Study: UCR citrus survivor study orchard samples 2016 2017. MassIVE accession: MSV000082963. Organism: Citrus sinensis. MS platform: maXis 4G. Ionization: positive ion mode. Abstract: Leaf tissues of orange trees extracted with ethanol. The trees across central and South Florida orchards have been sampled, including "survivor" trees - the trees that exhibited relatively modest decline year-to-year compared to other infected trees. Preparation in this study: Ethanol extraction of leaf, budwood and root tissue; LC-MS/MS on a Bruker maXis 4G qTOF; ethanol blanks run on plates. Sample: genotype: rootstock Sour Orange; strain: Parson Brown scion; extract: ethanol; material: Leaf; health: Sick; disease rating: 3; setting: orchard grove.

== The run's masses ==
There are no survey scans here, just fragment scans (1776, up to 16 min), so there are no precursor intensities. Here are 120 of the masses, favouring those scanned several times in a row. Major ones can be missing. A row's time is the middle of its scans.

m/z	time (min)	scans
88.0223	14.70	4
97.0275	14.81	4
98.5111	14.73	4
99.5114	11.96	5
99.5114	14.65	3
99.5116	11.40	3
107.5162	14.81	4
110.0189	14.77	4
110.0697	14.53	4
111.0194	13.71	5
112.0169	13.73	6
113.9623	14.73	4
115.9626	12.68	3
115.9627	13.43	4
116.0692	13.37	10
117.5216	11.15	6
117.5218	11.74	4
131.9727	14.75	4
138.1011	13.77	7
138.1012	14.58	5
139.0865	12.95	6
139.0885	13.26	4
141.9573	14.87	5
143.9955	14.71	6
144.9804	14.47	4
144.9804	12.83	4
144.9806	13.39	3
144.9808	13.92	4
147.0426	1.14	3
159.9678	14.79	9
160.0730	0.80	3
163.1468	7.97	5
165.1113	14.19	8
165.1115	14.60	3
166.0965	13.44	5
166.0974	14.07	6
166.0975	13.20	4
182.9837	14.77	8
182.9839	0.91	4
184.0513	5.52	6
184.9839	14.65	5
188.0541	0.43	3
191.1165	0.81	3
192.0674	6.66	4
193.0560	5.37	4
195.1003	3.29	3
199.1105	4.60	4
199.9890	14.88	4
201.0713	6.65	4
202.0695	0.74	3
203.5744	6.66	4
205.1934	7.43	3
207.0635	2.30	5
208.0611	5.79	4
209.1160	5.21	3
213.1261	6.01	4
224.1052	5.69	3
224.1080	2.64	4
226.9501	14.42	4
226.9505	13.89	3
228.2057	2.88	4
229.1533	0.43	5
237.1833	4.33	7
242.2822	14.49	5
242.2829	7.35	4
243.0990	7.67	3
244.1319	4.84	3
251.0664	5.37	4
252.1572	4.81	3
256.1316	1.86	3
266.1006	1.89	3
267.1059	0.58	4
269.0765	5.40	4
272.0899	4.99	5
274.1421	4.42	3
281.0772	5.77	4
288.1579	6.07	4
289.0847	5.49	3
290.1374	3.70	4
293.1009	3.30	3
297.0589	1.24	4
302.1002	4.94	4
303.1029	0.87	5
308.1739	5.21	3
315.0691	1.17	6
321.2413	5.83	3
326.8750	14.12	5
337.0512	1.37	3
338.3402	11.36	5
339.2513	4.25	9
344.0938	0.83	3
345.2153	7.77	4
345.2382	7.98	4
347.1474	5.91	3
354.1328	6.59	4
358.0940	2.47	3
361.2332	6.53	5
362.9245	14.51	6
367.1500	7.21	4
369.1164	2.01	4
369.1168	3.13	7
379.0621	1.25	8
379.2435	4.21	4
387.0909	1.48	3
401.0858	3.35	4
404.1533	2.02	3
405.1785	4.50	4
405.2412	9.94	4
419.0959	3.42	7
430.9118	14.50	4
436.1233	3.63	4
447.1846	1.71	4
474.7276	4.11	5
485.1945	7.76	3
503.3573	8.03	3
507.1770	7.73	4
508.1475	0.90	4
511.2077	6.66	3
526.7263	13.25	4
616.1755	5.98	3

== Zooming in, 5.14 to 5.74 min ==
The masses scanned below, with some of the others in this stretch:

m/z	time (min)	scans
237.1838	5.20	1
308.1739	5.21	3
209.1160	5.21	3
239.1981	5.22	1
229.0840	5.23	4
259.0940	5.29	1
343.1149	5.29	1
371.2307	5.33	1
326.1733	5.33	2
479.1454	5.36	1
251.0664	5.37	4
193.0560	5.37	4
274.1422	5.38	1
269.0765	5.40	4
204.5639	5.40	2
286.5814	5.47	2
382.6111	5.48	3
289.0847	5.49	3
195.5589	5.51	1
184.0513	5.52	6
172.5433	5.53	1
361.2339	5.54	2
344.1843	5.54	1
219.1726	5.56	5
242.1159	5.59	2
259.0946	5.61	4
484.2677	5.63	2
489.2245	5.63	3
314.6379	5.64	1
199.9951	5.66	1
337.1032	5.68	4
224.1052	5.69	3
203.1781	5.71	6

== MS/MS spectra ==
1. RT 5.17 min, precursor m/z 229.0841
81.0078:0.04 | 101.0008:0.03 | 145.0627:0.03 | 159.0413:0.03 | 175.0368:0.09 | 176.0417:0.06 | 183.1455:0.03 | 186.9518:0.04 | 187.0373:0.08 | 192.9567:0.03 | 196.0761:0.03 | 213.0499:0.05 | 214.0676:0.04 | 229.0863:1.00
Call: Precursor loses C3H6 to 187.0373.

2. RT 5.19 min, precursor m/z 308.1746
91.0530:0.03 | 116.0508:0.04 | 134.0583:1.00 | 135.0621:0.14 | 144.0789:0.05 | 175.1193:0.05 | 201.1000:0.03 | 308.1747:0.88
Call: Likely formula C19H21N3O ([M+H]+, ion C19H22N3O+). This scan alone may not settle the call. Confidence 0.77.
Peaks:
  134.0583: C8H8NO+
  144.0789: C10H10N+
  308.1747: precursor
Chance of each structure for C19H21N3O [M+H]+:
  Evodiamide, CNc1ccccc1C(=O)N(C)CCc1c[nH]c2ccccc12, p=0.11
  other, p=0.89

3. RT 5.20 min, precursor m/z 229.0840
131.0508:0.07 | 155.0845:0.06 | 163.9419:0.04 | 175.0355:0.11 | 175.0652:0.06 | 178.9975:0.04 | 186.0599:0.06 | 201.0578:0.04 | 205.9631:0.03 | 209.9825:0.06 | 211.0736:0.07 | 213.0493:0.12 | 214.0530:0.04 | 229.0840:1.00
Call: Best ion formula, uncertain: C14H13O3+.

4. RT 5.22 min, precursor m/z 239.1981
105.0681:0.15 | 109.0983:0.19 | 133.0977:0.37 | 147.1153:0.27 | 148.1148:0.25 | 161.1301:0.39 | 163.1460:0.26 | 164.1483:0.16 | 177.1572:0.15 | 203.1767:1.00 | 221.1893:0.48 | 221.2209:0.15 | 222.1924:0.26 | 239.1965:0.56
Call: Formula candidates: C15H27O2+ 0.89. Under C15H27O2+: peaks explained: 221.1893 C15H25O+, 203.1767 C15H23+, 163.1460 C12H19+, 161.1301 C12H17+, 105.0681 C8H9+. Precursor loses 2 H2O to 203.1767.

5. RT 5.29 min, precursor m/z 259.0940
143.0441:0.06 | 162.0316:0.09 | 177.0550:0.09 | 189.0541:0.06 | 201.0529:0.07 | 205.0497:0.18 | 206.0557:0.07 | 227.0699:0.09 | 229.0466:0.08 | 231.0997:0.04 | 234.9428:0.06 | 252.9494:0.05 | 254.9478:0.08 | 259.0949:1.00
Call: Best ion formula, uncertain: C15H15O4+.

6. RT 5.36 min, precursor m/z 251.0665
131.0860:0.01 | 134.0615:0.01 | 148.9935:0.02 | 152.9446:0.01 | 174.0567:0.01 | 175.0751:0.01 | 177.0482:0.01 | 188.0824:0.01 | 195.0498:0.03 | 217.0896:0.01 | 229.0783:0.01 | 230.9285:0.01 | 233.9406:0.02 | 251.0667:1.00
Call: Best ion formula, uncertain: C14H12NaO3+. This scan alone may not settle the call.

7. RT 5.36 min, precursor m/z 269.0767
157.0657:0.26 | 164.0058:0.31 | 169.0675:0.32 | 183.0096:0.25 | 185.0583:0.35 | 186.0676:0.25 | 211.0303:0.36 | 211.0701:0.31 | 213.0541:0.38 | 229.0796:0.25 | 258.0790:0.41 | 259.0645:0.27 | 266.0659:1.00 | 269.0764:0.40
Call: Best ion formula, uncertain: C14H14NaO4+. This scan alone may not settle the call. Some main peaks are unassigned, so the spectrum may be mixed.

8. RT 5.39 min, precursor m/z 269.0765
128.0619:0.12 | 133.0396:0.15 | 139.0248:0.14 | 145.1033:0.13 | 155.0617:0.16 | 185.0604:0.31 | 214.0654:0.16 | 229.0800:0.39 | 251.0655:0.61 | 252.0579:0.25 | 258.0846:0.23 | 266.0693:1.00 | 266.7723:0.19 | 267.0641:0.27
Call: Best ion formula, uncertain: C14H14NaO4+. This scan alone may not settle the call. Some main peaks are unassigned, so the spectrum may be mixed.

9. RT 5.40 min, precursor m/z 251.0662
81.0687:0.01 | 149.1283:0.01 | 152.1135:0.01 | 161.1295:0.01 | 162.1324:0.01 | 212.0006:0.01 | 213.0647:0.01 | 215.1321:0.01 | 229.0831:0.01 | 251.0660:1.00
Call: Best ion formula, uncertain: C14H12NaO3+. This scan alone may not settle the call.

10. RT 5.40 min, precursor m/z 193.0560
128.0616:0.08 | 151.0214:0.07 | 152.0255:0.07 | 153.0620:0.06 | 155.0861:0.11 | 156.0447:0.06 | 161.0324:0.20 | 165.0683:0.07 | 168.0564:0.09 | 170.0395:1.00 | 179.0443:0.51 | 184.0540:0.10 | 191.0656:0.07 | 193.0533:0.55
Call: Reads as calcium adduct ion (CaC6H17O2S+). Confidence 0.65.

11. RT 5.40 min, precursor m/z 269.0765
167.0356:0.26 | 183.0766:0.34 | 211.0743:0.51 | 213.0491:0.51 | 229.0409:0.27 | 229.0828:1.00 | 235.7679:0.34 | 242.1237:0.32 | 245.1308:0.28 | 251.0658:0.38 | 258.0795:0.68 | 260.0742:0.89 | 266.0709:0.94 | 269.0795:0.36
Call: Best ion formula, uncertain: C14H14NaO4+. Some main peaks are unassigned, so the spectrum may be mixed.

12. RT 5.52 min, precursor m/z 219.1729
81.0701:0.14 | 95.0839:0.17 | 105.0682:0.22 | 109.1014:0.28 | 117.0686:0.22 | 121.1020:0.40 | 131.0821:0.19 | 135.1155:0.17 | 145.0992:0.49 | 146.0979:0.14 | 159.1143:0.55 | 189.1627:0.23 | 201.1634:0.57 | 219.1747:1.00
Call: Precursor loses CH2O to 189.1627. Low-mass fragments fit 145.0992 C11H13+, 135.1155 C10H15+, 117.0686 C9H9+, 105.0682 C8H9+, 95.0839 C7H11+, 81.0701 C6H9+.

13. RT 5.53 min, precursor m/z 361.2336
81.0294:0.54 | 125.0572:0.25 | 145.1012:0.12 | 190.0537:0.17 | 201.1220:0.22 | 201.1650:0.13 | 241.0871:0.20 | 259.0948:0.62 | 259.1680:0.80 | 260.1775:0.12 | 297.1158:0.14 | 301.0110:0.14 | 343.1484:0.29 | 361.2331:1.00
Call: Best ion formula, uncertain: C20H34NaO4+. This scan alone may not settle the call.

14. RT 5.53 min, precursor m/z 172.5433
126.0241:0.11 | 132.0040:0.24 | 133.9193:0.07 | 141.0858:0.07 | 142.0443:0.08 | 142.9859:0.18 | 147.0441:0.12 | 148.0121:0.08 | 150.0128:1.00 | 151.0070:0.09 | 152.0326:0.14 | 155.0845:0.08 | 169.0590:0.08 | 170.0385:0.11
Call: No confident match or formula.

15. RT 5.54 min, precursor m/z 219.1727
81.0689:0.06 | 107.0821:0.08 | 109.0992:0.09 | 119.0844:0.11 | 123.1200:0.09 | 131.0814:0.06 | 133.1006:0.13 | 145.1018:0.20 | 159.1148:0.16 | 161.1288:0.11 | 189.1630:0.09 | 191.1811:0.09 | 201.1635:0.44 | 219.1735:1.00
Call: The ion is C15H23O+.

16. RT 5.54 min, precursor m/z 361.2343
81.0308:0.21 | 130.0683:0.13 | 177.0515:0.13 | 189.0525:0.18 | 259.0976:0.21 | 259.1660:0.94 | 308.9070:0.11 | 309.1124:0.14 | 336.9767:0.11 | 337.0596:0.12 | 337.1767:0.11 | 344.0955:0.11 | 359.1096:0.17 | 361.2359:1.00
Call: Best ion formula, uncertain: C22H33O4+.

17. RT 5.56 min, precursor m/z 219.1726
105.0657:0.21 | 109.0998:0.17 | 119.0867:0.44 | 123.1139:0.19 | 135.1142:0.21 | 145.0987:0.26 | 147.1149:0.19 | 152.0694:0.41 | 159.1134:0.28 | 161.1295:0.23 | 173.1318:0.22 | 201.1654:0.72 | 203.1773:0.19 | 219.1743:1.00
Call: Precursor loses C2H6O to 173.1318. Low-mass fragments fit 173.1318 C13H17+, 147.1149 C11H15+, 109.0998 C8H13+.

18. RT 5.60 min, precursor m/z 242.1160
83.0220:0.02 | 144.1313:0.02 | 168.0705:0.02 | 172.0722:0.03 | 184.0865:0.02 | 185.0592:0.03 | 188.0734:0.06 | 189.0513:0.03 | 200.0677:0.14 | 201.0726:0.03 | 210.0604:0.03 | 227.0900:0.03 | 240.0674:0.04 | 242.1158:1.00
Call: The ion is C15H16NO2+.

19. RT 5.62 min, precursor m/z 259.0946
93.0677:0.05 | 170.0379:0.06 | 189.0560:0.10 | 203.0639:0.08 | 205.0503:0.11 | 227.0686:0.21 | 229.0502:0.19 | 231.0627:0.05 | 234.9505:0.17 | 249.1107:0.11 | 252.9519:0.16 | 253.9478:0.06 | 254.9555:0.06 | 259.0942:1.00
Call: The ion is C15H15O4+.

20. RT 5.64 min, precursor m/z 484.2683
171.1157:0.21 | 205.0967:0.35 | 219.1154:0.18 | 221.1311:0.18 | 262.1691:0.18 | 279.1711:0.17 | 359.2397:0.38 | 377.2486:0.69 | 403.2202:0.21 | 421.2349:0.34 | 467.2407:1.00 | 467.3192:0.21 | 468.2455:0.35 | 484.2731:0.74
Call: Precursor loses NH3 to 467.2407. Low-mass fragments fit 171.1157 C13H15+.

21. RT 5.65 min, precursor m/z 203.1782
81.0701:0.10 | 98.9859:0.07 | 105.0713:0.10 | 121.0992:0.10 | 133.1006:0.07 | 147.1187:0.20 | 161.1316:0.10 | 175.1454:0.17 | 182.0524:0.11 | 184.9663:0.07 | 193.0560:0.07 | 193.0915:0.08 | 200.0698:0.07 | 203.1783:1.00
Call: The ion is C15H23+.

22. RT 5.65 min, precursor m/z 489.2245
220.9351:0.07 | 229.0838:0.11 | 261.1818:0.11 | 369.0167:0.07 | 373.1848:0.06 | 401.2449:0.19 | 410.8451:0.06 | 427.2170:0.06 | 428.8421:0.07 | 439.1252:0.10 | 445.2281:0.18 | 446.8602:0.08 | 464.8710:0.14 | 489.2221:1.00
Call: Best ion formula, uncertain: C28H34NaO6+. This scan alone may not settle the call.

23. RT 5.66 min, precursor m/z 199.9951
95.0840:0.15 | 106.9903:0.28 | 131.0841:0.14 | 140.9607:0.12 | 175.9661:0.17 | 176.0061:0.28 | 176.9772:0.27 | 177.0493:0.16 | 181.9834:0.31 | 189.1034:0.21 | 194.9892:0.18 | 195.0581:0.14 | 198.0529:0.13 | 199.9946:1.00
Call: Precursor loses H2O to 181.9834.

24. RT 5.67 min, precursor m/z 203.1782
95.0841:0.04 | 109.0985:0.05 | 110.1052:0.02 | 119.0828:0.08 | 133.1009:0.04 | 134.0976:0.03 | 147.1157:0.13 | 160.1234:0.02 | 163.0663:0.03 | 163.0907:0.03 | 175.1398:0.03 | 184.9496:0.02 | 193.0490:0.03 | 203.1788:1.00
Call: The ion is C15H23+.

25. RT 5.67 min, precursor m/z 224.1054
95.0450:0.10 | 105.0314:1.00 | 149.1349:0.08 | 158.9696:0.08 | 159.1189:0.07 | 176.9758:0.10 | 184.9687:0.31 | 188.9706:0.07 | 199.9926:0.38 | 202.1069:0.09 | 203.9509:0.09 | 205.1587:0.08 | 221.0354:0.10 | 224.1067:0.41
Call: The ion is C15H14NO+. This scan alone may not settle the call. Some main peaks are unassigned, so the spectrum may be mixed.

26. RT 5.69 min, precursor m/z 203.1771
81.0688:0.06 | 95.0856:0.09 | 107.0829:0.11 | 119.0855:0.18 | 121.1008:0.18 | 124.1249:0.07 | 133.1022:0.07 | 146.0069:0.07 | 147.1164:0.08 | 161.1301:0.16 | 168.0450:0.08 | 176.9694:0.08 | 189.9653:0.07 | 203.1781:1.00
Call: Best ion formula, uncertain: C15H23+.

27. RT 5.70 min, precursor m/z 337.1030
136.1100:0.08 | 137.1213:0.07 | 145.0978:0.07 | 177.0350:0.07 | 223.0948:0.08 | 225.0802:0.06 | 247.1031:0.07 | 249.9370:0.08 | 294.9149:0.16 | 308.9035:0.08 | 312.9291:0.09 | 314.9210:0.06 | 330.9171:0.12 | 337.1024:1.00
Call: The ion is C18H18NaO5+. Another ion of the same compound would help confirm this.

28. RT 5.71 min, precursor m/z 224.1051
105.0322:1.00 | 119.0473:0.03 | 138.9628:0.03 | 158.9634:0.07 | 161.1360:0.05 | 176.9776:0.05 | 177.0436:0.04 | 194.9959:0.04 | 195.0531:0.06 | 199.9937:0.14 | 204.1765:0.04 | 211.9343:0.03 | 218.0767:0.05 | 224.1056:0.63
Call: The ion is C15H14NO+. This scan alone may not settle the call. Confidence 0.98.
Peaks:
  105.0322: C7H5O+
  224.1056: precursor

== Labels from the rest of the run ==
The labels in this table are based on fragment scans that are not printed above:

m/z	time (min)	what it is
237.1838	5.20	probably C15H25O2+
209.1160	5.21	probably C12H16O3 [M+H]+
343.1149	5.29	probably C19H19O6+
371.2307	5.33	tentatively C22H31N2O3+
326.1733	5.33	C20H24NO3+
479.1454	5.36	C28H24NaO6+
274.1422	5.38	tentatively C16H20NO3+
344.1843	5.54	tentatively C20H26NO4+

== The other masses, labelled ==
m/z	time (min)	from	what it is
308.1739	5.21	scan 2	probably C19H21N3O [M+H]+
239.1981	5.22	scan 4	no label
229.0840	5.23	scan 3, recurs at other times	tentatively C14H13O3+ (perhaps background, or a peak's tail)
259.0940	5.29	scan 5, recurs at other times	tentatively C15H15O4+ (perhaps background, or a peak's tail)
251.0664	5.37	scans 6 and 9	tentatively C14H12NaO3+
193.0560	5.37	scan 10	probably a calcium adduct ion
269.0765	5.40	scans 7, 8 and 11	tentatively C14H14NaO4+ (the spectrum may be mixed)
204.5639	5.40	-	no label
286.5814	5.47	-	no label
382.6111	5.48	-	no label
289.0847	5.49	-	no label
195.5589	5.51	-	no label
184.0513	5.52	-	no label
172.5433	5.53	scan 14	no label
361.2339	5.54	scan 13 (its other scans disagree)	tentatively C20H34NaO4+
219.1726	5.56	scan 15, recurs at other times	probably C15H23O+ (perhaps background, or a peak's tail)
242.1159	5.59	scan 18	probably C15H16NO2+
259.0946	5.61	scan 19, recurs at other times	probably C15H15O4+ (perhaps background, or a peak's tail)
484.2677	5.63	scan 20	no label
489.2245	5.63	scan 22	tentatively C28H34NaO6+
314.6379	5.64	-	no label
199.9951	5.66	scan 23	no label
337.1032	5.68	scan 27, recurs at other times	probably C18H18NaO5+ (perhaps background, or a peak's tail)
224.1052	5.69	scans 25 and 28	probably C15H14NO+ (the spectrum may be mixed)
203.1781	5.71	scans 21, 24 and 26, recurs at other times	probably C15H23+ (perhaps background, or a peak's tail)